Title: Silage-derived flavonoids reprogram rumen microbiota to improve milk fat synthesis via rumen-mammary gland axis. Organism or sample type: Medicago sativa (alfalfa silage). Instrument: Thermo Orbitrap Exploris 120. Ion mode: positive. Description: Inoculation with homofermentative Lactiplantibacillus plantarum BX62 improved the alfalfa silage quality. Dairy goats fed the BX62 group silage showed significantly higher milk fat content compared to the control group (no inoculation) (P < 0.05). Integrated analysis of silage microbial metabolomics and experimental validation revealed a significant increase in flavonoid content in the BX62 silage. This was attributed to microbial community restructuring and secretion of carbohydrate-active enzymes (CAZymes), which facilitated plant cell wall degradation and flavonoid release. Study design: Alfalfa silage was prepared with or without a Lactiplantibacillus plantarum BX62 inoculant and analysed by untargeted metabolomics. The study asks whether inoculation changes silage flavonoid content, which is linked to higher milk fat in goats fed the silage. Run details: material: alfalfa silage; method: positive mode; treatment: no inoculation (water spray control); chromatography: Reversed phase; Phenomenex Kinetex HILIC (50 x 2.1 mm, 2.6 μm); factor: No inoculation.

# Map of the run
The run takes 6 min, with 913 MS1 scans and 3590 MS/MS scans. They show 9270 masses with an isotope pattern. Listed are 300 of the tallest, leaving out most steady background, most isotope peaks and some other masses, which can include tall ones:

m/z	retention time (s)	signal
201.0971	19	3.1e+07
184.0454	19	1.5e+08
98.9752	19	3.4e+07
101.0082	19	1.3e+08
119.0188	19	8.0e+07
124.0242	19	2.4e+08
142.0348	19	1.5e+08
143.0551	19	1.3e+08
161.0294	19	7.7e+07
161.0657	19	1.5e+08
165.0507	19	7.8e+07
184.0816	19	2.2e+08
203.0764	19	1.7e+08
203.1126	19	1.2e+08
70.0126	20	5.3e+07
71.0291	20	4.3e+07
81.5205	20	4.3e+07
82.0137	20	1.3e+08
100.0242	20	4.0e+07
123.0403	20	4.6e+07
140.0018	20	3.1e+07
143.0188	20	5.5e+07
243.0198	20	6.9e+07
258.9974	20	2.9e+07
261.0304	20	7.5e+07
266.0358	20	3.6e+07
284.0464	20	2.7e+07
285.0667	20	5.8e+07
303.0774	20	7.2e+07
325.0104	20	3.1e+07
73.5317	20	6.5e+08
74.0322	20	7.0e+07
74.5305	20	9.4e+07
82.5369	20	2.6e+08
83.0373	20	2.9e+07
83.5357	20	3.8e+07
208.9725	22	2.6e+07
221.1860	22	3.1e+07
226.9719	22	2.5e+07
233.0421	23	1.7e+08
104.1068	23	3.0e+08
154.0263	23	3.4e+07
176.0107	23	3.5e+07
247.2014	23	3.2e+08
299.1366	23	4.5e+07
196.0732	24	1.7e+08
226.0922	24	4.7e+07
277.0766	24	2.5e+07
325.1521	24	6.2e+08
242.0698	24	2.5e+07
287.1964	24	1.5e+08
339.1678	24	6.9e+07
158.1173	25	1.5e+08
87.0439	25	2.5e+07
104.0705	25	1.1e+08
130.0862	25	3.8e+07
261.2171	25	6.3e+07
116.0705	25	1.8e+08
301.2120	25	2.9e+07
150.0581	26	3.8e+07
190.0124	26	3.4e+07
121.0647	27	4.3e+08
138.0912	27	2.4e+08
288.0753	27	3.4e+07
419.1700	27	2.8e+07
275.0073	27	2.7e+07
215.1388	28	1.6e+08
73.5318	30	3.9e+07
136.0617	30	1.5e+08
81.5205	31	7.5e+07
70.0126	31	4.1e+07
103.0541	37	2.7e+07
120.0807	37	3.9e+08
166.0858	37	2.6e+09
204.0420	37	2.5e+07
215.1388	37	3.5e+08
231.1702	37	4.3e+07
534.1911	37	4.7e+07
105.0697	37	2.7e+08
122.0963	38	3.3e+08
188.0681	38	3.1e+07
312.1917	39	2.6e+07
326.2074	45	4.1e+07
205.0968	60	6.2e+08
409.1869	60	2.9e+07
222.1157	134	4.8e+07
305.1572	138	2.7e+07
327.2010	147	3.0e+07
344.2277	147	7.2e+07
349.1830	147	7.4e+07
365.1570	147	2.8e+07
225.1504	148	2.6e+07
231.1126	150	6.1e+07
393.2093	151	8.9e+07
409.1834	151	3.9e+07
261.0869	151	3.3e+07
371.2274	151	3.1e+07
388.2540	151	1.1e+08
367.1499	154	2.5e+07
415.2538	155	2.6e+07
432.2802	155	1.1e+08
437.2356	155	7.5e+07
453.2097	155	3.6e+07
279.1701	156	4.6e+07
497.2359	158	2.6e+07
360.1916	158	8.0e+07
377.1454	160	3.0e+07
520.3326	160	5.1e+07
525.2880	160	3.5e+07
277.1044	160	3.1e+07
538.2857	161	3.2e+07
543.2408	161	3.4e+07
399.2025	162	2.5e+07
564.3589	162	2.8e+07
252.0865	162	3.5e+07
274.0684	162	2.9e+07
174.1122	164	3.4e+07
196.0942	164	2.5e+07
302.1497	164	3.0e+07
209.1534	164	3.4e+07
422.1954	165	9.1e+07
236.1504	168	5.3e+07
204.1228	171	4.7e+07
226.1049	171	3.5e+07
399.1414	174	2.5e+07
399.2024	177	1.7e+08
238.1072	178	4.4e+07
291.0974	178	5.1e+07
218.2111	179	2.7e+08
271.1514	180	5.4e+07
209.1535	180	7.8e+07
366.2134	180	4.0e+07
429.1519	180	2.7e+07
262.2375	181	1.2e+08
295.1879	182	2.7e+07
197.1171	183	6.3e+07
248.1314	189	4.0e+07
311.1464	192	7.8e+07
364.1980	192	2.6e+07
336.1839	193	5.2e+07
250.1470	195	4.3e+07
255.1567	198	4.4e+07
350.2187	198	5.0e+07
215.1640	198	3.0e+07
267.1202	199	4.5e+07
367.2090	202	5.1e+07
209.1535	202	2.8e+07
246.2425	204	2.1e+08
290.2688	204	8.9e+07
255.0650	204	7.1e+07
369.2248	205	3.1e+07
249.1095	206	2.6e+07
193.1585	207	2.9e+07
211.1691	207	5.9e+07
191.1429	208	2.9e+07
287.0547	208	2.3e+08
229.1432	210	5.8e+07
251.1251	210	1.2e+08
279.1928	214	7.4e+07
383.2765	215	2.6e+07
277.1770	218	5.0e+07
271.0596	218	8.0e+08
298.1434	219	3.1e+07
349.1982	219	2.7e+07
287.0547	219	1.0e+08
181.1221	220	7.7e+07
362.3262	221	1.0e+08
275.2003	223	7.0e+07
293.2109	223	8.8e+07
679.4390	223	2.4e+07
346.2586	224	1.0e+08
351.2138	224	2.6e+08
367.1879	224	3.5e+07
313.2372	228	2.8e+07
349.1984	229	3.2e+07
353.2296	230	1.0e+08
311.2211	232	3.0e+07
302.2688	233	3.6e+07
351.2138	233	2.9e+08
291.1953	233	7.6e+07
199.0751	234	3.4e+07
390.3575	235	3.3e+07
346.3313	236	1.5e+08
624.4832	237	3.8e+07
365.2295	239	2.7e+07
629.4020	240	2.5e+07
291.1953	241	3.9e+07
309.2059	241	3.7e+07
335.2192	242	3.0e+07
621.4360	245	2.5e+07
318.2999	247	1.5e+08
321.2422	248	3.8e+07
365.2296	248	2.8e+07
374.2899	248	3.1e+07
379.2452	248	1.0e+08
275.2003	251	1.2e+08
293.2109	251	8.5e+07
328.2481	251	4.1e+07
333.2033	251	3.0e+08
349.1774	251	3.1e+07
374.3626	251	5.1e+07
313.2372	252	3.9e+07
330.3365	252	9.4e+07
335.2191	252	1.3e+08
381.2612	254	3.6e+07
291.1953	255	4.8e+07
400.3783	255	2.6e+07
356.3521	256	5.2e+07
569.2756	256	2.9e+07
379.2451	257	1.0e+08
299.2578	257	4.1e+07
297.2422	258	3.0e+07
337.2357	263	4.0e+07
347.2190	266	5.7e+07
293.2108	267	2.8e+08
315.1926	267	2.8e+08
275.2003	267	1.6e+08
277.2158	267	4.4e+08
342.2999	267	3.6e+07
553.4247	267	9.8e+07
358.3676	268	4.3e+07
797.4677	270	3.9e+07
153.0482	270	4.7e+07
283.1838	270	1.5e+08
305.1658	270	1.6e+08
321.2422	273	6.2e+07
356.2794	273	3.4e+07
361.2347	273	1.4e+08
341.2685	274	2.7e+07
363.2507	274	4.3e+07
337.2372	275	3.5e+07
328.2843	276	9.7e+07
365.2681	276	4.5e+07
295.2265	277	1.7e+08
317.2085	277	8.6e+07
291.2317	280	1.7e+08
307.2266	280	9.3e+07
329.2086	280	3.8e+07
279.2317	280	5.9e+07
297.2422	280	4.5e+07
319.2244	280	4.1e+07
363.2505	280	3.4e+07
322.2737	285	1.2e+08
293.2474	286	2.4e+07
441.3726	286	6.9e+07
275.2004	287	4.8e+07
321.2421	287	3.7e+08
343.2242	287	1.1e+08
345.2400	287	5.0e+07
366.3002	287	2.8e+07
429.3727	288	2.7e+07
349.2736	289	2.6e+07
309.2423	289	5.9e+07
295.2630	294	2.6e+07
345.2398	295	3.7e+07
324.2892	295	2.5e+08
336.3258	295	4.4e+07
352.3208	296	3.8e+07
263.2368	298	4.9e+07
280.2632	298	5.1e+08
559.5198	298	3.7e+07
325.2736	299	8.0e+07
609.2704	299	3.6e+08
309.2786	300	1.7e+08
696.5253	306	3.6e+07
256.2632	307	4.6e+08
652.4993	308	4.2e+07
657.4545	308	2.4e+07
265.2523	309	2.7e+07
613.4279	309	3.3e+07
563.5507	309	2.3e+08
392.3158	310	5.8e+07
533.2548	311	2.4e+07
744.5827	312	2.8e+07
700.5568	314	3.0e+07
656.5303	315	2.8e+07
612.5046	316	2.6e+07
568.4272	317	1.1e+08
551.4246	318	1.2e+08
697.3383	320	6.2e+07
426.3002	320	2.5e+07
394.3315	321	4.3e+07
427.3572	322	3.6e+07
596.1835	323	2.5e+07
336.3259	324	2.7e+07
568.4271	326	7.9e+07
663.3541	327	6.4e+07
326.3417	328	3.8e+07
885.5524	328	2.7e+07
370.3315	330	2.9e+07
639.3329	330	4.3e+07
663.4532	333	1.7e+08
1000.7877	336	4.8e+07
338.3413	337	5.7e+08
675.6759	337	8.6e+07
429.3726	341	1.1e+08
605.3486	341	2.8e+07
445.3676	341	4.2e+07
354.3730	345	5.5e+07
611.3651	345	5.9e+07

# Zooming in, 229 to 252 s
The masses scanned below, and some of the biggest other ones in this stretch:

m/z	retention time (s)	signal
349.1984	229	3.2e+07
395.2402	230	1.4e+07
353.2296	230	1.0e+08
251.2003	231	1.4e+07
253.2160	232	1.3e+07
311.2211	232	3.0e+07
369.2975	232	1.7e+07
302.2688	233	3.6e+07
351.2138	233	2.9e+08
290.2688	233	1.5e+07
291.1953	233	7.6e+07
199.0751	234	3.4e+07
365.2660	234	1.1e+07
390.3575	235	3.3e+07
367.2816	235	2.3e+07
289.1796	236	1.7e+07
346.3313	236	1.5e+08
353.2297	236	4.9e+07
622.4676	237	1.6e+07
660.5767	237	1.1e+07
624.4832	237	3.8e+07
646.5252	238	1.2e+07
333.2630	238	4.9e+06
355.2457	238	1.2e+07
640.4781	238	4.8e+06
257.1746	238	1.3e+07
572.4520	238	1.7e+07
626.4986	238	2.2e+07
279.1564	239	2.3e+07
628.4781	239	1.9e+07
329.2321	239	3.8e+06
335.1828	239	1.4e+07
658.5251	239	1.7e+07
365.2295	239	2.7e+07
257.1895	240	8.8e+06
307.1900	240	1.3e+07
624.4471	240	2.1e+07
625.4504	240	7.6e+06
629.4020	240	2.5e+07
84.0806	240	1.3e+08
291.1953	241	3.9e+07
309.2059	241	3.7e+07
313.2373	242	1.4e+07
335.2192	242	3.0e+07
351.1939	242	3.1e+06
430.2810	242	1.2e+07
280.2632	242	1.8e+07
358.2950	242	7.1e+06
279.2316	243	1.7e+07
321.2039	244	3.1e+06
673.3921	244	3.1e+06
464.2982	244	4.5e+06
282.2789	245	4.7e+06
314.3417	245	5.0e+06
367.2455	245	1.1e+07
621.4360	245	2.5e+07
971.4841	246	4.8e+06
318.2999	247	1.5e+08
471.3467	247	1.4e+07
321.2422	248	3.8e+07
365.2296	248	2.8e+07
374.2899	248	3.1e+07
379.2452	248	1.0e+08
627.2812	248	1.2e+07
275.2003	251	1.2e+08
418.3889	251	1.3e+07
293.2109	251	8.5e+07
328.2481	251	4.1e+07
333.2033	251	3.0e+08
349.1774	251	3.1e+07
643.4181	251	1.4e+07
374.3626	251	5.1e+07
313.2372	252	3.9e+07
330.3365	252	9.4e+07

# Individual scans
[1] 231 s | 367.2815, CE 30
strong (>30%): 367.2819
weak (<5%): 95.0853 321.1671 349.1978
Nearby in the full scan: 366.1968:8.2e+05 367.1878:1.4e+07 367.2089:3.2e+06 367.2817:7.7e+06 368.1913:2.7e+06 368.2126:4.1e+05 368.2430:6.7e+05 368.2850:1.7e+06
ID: Tentative composition C20H40NaO4+. A better scan would help confirm this. The spectrum may be mixed.

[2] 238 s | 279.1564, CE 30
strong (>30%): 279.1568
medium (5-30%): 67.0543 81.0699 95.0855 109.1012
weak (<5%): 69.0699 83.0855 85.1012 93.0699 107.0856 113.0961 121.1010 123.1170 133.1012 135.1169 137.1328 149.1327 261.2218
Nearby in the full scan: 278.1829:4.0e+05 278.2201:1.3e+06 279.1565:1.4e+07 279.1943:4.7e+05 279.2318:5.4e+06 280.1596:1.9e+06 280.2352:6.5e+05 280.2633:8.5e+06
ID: Tentative composition C14H24NaO4+.
Fragment ions:
- 67.0543 C5H7+
- 69.0699 C5H9+
- 81.0699 C6H9+
- 83.0855 C6H11+
- 85.1012 C6H13+
- 93.0699 C7H9+
- 95.0855 C7H11+
- 107.0856 C8H11+
- 109.1012 C8H13+
- 113.0961 C7H13O+
- 121.1010 C9H13+
- 123.1170 C9H15+
- 133.1012 C10H13+
- 135.1169 C10H15+
- 137.1328 C10H17+
- 149.1327 C11H17+
- 279.1568 precursor

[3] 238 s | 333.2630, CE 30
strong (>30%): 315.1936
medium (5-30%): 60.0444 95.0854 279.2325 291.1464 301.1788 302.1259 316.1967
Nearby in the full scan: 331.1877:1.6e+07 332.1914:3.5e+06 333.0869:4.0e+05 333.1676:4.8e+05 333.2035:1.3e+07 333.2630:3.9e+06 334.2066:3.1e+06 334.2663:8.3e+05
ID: Small ions: 95.0854 C7H11+, 60.0444 C2H6NO+. No confident formula. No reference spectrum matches. The spectrum may be mixed.

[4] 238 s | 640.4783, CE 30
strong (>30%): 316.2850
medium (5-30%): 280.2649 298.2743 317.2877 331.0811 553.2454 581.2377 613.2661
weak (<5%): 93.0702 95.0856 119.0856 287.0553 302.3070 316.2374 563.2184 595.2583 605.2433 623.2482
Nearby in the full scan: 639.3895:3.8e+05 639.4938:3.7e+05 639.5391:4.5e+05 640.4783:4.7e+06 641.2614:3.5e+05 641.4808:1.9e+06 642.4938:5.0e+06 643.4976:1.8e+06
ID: Tentative composition C36H66NO8+.
Fragment ions:
- 95.0856 C7H11+
- 298.2743 C18H36NO2+
- 316.2850 C18H38NO3+

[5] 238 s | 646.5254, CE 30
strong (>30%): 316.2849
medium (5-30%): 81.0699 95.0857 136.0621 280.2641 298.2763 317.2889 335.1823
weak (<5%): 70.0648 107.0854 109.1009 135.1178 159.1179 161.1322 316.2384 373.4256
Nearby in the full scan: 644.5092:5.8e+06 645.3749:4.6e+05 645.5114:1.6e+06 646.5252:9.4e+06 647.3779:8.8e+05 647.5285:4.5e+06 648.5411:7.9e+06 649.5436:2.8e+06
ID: Small ions: 136.0621 C5H6N5+, 95.0857 C7H11+, 81.0699 C6H9+. No confident formula. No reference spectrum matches.

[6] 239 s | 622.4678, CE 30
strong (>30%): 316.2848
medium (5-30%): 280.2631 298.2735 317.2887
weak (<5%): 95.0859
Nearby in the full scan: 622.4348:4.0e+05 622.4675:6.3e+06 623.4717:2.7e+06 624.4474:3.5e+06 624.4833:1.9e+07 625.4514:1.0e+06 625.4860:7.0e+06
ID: Tentative composition C36H64NO7+.
Fragment ions:
- 280.2631 C18H34NO+
- 298.2735 C18H36NO2+
- 316.2848 C18H38NO3+

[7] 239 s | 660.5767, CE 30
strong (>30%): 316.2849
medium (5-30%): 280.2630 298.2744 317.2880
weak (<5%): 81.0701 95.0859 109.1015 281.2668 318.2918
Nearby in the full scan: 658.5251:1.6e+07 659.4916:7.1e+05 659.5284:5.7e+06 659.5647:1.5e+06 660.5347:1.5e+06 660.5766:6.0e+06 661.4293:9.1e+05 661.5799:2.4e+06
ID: Ranked ion formulas (unconfirmed): C38H78NO7+ 0.90. Under C38H78NO7+: fragments: 316.2849 C18H38NO3+, 298.2744 C18H36NO2+, 280.2630 C18H34NO+. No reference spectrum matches.

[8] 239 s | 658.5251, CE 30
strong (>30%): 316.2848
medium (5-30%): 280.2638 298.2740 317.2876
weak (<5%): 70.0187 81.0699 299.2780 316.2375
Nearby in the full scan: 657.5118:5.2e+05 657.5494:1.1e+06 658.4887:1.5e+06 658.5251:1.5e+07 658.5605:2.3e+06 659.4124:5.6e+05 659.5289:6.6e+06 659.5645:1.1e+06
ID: Probably HexCer 31:1;O2, C37H71NO8, as [M+H]+.
Fragment ions:
- 280.2638 C18H34NO+
- 298.2740 C18H36NO2+
- 316.2848 C18H38NO3+

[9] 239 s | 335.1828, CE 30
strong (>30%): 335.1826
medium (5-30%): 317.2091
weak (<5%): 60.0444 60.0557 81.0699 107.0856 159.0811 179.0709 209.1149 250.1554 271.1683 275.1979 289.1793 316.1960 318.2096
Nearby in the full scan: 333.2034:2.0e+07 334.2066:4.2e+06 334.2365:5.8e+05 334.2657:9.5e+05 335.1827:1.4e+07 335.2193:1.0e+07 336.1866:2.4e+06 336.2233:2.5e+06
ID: Small ions: 107.0856 C8H11+, 81.0699 C6H9+, 60.0444 C2H6NO+. No confident formula. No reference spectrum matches.

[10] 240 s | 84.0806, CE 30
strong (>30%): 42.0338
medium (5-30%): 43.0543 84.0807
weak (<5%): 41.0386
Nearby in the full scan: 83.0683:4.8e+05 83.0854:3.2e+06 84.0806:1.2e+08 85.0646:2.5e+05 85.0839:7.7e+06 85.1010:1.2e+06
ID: C5H10N+; most likely C5H9N as [M+H]+. No structure assigned.
Chance of each structure for C5H9N [M+H]+:
- 0.32 Isovaleronitrile, CC(C)CC#N
- 0.68 none of these
Fragment ions:
- 42.0338 C2H4N+
- 43.0543 C3H7+
- 84.0807 precursor

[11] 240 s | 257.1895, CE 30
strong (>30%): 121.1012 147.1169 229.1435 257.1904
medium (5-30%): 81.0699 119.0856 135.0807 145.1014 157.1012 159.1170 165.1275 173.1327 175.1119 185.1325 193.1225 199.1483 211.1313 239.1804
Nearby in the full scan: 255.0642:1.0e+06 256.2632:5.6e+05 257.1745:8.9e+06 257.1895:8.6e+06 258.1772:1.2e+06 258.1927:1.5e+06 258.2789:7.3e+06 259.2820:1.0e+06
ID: Ion formula C18H25O+; adduct and structure open. The spectrum may be mixed.
Fragment ions:
- 81.0699 C6H9+
- 119.0856 C9H11+
- 121.1012 C9H13+
- 135.0807 C9H11O+
- 145.1014 C11H13+
- 147.1169 C11H15+
- 157.1012 C12H13+
- 159.1170 C12H15+
- 165.1275 C11H17O+
- 173.1327 C13H17+
- 175.1119 C12H15O+
- 185.1325 C14H17+
- 199.1483 C15H19+
- 239.1804 C18H23+
- 257.1904 precursor

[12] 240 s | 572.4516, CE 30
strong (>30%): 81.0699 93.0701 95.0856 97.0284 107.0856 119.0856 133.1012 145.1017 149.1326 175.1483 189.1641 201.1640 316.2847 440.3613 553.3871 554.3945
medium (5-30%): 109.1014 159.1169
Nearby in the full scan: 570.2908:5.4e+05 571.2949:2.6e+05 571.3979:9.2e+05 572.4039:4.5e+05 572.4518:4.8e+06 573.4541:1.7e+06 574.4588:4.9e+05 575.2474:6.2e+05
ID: Ranked ion formulas (unconfirmed): C32H62NO7+ 0.84. Under C32H62NO7+: assigned ions: 316.2847 C18H38NO3+, 201.1640 C15H21+, 189.1641 C14H21+, 175.1483 C13H19+, 159.1169 C12H15+, 149.1326 C11H17+, 145.1017 C11H13+, 133.1012 C10H13+, 119.0856 C9H11+, 109.1014 C8H13+, 107.0856 C8H11+, 97.0284 C5H5O2+, 95.0856 C7H11+, 93.0701 C7H9+, 81.0699 C6H9+. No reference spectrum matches.

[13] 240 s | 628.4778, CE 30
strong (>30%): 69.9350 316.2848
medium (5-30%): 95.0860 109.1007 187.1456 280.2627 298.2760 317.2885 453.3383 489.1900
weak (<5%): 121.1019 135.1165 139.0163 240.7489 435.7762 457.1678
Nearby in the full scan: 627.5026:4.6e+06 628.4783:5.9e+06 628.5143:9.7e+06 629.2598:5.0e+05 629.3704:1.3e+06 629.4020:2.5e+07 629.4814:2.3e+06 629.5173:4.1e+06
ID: Small ions: 109.1007 C8H13+, 95.0860 C7H11+. No confident formula. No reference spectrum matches. The spectrum may be mixed.

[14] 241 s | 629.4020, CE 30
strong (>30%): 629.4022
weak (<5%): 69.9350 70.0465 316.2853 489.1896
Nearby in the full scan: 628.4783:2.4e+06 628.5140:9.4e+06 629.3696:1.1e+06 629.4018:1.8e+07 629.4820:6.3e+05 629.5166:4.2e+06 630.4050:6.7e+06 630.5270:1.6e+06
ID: Ion formula C35H58NaO8+; adduct and structure open. This ion alone may not settle the call.

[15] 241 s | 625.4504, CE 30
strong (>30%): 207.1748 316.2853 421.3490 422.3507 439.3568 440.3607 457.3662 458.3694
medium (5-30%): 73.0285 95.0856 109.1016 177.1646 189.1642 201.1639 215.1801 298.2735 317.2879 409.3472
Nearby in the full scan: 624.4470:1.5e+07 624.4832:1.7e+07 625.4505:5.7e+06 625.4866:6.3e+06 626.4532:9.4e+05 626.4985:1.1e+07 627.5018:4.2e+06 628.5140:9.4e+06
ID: Ion formula C35H62NO8+; adduct and structure open. The selected precursor is its M+1 isotope peak. The spectrum may be mixed.

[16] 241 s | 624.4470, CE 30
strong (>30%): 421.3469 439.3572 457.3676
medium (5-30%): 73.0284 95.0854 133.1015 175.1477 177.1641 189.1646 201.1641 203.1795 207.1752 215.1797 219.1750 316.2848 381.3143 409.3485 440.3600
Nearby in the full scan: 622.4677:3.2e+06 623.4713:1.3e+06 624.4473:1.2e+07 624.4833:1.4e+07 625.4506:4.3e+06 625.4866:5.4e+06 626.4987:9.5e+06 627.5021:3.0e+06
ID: Ion formula C35H62NO8+; adduct and structure open. The spectrum may be mixed.
Fragment ions:
- 73.0284 C3H5O2+
- 95.0854 C7H11+
- 133.1015 C10H13+
- 175.1477 C13H19+
- 177.1641 C13H21+
- 189.1646 C14H21+
- 201.1641 C15H21+
- 203.1795 C15H23+
- 207.1752 C14H23O+
- 215.1797 C16H23+
- 219.1750 C15H23O+
- 316.2848 C18H38NO3+
- 457.3676 C30H49O3+

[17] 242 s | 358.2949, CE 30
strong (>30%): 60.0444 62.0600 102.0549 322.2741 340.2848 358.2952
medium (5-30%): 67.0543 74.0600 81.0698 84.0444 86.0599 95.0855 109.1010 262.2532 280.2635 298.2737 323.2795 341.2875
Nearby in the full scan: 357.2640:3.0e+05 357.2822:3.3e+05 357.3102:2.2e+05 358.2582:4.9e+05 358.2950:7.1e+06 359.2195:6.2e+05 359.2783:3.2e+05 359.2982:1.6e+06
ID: Ion formula C20H40NO4+; adduct and structure open.
Fragment ions:
- 60.0444 C2H6NO+
- 62.0600 C2H8NO+
- 67.0543 C5H7+
- 74.0600 C3H8NO+
- 81.0698 C6H9+
- 84.0444 C4H6NO+
- 86.0599 C4H8NO+
- 95.0855 C7H11+
- 102.0549 C4H8NO2+
- 109.1010 C8H13+
- 262.2532 C18H32N+
- 280.2635 C18H34NO+
- 298.2737 C18H36NO2+
- 322.2741 C20H36NO2+
- 340.2848 C20H38NO3+
- 358.2952 precursor

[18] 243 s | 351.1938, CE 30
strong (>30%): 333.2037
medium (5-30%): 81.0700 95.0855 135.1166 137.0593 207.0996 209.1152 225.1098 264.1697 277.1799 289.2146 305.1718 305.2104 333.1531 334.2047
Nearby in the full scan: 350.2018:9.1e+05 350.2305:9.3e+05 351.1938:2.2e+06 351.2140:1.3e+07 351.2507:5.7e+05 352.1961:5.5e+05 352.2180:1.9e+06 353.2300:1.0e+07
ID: Small ions: 135.1166 C10H15+, 95.0855 C7H11+, 81.0700 C6H9+. No confident formula. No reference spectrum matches. The spectrum may be mixed.

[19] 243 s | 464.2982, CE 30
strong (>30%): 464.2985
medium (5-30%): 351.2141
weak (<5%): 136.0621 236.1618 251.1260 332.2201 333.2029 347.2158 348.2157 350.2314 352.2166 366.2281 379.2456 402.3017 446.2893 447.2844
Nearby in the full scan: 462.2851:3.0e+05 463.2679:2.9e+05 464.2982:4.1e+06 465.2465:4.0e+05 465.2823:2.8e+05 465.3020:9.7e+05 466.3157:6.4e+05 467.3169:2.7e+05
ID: C24H43NNaO6+; most likely C24H43NO6 as [M+Na]+. No structure assigned.
Fragment ions:
- 236.1618 C12H23NNaO2+
- 251.1260 C12H20NaO4+
- 332.2201 C18H31NNaO3+
- 333.2029 C18H30NaO4+
- 350.2314 C20H32NO4+
- 351.2141 C18H32NaO5+
- 366.2281 C20H32NO5+
- 379.2456 C20H36NaO5+
- 464.2985 precursor

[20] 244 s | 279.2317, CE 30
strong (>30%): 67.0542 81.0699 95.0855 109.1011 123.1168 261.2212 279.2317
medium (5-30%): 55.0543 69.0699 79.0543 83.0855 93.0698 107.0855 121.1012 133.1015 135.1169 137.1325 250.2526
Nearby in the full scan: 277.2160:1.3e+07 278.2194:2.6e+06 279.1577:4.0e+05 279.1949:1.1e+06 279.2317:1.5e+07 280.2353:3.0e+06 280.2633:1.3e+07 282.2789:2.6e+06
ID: Ion formula C18H31O2+; adduct and structure open. Likely class: Fatty Acyls.
Fragment ions:
- 55.0543 C4H7+
- 67.0542 C5H7+
- 69.0699 C5H9+
- 79.0543 C6H7+
- 81.0699 C6H9+
- 83.0855 C6H11+
- 93.0698 C7H9+
- 95.0855 C7H11+
- 107.0855 C8H11+
- 109.1011 C8H13+
- 121.1012 C9H13+
- 123.1168 C9H15+
- 133.1015 C10H13+
- 135.1169 C10H15+
- 137.1325 C10H17+
- 261.2212 C18H29O+
- 279.2317 precursor

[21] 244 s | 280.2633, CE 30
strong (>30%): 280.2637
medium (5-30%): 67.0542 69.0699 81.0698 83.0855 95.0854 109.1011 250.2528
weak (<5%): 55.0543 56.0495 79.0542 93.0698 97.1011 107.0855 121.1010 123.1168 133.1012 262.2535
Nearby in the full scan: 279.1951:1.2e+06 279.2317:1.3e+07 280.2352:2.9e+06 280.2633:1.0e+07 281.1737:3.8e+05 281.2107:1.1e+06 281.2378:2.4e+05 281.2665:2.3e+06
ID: Ion formula C18H34NO+; adduct and structure open.
Fragment ions:
- 55.0543 C4H7+
- 56.0495 C3H6N+
- 67.0542 C5H7+
- 69.0699 C5H9+
- 79.0542 C6H7+
- 81.0698 C6H9+
- 83.0855 C6H11+
- 93.0698 C7H9+
- 95.0854 C7H11+
- 97.1011 C7H13+
- 107.0855 C8H11+
- 109.1011 C8H13+
- 121.1010 C9H13+
- 123.1168 C9H15+
- 133.1012 C10H13+
- 250.2528 C17H32N+
- 262.2535 C18H32N+
- 280.2637 precursor

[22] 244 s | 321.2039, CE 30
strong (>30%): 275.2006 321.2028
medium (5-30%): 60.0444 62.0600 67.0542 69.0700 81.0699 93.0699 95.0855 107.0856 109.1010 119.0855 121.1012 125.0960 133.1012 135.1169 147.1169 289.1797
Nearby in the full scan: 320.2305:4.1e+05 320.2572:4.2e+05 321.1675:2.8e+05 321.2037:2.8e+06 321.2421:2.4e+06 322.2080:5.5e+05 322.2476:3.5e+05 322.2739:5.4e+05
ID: Small ions: 135.1169 C10H15+, 125.0960 C8H13O+, 121.1012 C9H13+, 119.0855 C9H11+, 109.1010 C8H13+, 107.0856 C8H11+, 95.0855 C7H11+, 93.0699 C7H9+, 81.0699 C6H9+, 69.0700 C5H9+, 67.0542 C5H7+, 62.0600 C2H8NO+, 60.0444 C2H6NO+. No confident formula. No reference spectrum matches. The spectrum may be mixed.

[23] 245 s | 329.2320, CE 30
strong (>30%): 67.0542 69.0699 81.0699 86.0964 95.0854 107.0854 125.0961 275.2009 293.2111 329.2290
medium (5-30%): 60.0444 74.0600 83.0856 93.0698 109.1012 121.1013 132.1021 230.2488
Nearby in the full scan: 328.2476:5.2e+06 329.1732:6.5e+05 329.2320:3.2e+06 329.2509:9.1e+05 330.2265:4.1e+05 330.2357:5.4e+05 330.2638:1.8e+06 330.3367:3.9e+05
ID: Mass differences fit 2 H2O to 293.2111, 3 H2O to 275.2009. Small ions: 125.0961 C8H13O+, 121.1013 C9H13+, 109.1012 C8H13+, 107.0854 C8H11+, 95.0854 C7H11+, 93.0698 C7H9+, 86.0964 C5H12N+, 83.0856 C6H11+, 81.0699 C6H9+, 74.0600 C3H8NO+, 69.0699 C5H9+, 67.0542 C5H7+, 60.0444 C2H6NO+. No confident formula. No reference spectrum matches.

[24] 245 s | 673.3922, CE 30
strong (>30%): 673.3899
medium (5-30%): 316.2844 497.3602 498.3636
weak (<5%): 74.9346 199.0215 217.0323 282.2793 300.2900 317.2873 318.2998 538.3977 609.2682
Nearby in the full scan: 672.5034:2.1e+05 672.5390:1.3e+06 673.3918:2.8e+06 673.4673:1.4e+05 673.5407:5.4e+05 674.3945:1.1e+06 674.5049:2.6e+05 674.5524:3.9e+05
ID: C36H58NaO10+; most likely C36H58O10 as [M+Na]+. No structure assigned.
Fragment ions:
- 199.0215 C6H8NaO6+
- 217.0323 C6H10NaO7+
- 497.3602 C30H50NaO4+
- 673.3899 precursor

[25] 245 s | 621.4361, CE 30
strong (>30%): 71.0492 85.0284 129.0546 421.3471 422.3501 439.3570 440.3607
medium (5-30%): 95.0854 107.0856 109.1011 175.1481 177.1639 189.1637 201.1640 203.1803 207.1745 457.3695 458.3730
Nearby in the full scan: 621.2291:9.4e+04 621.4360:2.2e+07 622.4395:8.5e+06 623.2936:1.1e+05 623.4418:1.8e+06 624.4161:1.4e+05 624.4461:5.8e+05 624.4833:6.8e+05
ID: C36H61O8+; most likely C36H60O8 as [M+H]+. No structure assigned.
Fragment ions:
- 71.0492 C4H7O+
- 85.0284 C4H5O2+
- 95.0854 C7H11+
- 107.0856 C8H11+
- 109.1011 C8H13+
- 129.0546 C6H9O3+
- 175.1481 C13H19+
- 177.1639 C13H21+
- 189.1637 C14H21+
- 201.1640 C15H21+
- 203.1803 C15H23+
- 207.1745 C14H23O+
- 439.3570 C30H47O2+

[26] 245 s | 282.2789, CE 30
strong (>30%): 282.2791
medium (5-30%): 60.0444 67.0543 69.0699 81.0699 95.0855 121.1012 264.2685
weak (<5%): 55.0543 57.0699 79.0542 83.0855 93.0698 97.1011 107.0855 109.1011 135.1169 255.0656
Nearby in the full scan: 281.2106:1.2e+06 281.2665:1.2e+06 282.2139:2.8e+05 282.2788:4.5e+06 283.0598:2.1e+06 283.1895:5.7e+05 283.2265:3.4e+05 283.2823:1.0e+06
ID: Ion formula C18H36NO+; adduct and structure open.
Fragment ions:
- 55.0543 C4H7+
- 57.0699 C4H9+
- 60.0444 C2H6NO+
- 67.0543 C5H7+
- 69.0699 C5H9+
- 79.0542 C6H7+
- 81.0699 C6H9+
- 83.0855 C6H11+
- 93.0698 C7H9+
- 95.0855 C7H11+
- 97.1011 C7H13+
- 107.0855 C8H11+
- 109.1011 C8H13+
- 121.1012 C9H13+
- 135.1169 C10H15+
- 264.2685 C18H34N+
- 282.2791 precursor

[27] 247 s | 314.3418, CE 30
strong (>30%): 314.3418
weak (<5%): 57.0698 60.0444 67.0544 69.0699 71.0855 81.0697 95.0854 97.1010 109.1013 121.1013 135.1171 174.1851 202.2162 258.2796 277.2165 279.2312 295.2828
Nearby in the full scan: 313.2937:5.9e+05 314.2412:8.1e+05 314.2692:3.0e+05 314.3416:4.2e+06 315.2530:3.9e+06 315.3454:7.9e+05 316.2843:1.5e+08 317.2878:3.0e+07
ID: Tentative composition C20H44NO+.
Fragment ions:
- 57.0698 C4H9+
- 60.0444 C2H6NO+
- 67.0544 C5H7+
- 69.0699 C5H9+
- 71.0855 C5H11+
- 81.0697 C6H9+
- 95.0854 C7H11+
- 97.1010 C7H13+
- 109.1013 C8H13+
- 174.1851 C10H24NO+
- 202.2162 C12H28NO+
- 258.2796 C16H36NO+
- 314.3418 precursor

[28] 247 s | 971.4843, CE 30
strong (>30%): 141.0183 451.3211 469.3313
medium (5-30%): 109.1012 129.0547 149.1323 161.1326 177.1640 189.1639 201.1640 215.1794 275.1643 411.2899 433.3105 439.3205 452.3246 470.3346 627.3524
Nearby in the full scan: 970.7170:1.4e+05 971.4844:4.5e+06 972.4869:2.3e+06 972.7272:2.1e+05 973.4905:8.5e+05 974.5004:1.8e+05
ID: Tentatively CC1OC(OC2C(OC3C(OC4CCC5(C)C(CCC6(C)C5CC=C5C7CC(C)(C(=O)O)CC(=O)C7(C)CCC56C)C4(C)CO)OC(C(=O)O)C(O)C3O)OC(CO)C(O)C2O)C(O)C(O)C1O or a related isomer (C48H74O20, [M+H]+).
Fragment ions:
- 109.1012 C8H13+
- 129.0547 C6H9O3+
- 141.0183 C6H5O4+
- 149.1323 C11H17+
- 161.1326 C12H17+
- 177.1640 C13H21+
- 189.1639 C14H21+
- 201.1640 C15H21+
- 215.1794 C16H23+
- 275.1643 C17H23O3+
- 411.2899 C27H39O3+
- 433.3105 C30H41O2+
- 439.3205 C29H43O3+
- 451.3211 C30H43O3+
- 469.3313 C30H45O4+
- 627.3524 C36H51O9+

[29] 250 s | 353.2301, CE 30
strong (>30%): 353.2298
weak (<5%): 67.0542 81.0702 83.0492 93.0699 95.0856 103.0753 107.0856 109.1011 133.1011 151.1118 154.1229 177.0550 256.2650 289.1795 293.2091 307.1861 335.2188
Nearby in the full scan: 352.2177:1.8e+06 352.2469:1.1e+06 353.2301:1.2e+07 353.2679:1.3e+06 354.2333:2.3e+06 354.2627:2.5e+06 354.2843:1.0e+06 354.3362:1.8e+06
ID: Tentative composition C18H34NaO5+. This ion alone may not settle the call.
Fragment ions:
- 67.0542 C5H7+
- 81.0702 C6H9+
- 83.0492 C5H7O+
- 93.0699 C7H9+
- 95.0856 C7H11+
- 103.0753 C5H11O2+
- 107.0856 C8H11+
- 109.1011 C8H13+
- 133.1011 C10H13+
- 151.1118 C10H15O+
- 293.2091 C16H30NaO3+
- 335.2188 C18H32NaO4+
- 353.2298 precursor

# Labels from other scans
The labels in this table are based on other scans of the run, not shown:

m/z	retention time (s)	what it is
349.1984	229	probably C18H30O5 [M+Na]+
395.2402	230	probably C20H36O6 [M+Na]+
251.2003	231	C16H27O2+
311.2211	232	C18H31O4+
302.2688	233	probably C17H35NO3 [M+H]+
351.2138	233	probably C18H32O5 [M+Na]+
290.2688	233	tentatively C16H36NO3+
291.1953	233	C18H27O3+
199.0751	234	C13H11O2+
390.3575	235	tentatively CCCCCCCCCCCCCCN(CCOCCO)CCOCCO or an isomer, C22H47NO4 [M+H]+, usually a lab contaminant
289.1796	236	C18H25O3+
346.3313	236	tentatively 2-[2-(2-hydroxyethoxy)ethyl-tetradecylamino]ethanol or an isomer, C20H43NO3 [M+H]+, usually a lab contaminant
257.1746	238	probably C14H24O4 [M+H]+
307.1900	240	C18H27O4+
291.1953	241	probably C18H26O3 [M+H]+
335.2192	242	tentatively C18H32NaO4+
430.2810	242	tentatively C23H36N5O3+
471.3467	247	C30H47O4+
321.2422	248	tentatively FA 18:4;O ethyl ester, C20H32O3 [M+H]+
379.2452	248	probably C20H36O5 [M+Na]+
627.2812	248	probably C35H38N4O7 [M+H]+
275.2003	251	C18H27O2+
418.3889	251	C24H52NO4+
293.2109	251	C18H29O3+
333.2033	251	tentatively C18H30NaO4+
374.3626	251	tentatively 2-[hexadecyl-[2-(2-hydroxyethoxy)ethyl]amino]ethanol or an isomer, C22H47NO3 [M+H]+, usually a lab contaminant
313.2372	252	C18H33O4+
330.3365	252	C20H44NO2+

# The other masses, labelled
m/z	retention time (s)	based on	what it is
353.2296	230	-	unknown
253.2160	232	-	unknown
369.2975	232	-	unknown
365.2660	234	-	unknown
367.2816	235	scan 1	tentatively C20H40NaO4+ (the spectrum may be mixed)
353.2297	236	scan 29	tentatively C18H34NaO5+
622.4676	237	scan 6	tentatively C36H64NO7+
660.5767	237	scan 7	unknown
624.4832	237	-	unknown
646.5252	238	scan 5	unknown
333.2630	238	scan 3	unknown
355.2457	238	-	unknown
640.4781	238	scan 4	tentatively C36H66NO8+
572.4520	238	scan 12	unknown
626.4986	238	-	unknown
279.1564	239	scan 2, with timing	probably [M+Na]+ of the molecule that gives 257.1746 (C14H24O4)
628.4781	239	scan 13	unknown
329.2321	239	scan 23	unknown
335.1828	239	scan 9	unknown
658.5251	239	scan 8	likely HexCer 31:1;O2, C37H71NO8 [M+H]+
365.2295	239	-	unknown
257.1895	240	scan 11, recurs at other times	C18H25O+ (the spectrum may be mixed) (perhaps background, or a peak's tail)
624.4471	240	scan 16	C35H62NO8+ (the spectrum may be mixed)
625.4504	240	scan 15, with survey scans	probably an isotope peak of 624.4471
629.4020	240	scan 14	probably C35H58NaO8+
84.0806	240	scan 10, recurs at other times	probably C5H9N [M+H]+ (perhaps background, or a peak's tail)
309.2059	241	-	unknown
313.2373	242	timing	probably [M+H]+ of the molecule that gives 335.2192 (tentatively C18H32O4)
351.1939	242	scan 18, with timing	probably [M+K]+ of the molecule that gives 335.2192 (tentatively C18H32O4)
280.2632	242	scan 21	C18H34NO+
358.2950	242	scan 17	C20H40NO4+
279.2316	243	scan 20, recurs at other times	C18H31O2+ (perhaps background, or a peak's tail)
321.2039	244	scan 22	unknown
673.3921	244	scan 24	probably C36H58O10 [M+Na]+
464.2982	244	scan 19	probably C24H43NO6 [M+Na]+
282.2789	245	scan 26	C18H36NO+
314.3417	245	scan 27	tentatively C20H44NO+
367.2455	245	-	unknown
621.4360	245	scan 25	probably C36H60O8 [M+H]+
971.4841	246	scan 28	tentatively CC1OC(OC2C(OC3C(OC4CCC5(C)C(CCC6(C)C5CC=C5C7CC(C)(C(=O)O)CC(=O)C7(C)CCC56C)C4(C)CO)OC(C(=O)O)C(O)C3O)OC(CO)C(O)C2O)C(O)C(O)C1O or an isomer, C48H74O20 [M+H]+
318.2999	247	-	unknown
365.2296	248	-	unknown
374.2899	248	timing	probably [M+NH4]+ of the molecule that gives 379.2452 (C20H36O5)
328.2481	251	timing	probably [M+NH4]+ of the molecule that gives 333.2033 (tentatively C18H30O4)
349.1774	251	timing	probably [M+K]+ of the molecule that gives 333.2033 (tentatively C18H30O4)
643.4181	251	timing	probably [2M+Na]+ of the molecule that gives 333.2033 (tentatively C18H30O4)

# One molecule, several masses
- At 238 s, 2 masses probably come from one molecule, C14H24O4: 257.1746 [M+H]+ and 279.1564 [M+Na]+.
- At 242 s, 3 masses probably come from one molecule, C18H32O4: 335.2192 [M+Na]+, 313.2373 [M+H]+ and 351.1939 [M+K]+.
- At 248 s, 2 masses probably come from one molecule, C20H36O5: 379.2452 [M+Na]+ and 374.2899 [M+NH4]+.
- At 251 s, 4 masses probably come from one molecule, C18H30O4: 333.2033 [M+Na]+, 328.2481 [M+NH4]+, 349.1774 [M+K]+ and 643.4181 [2M+Na]+.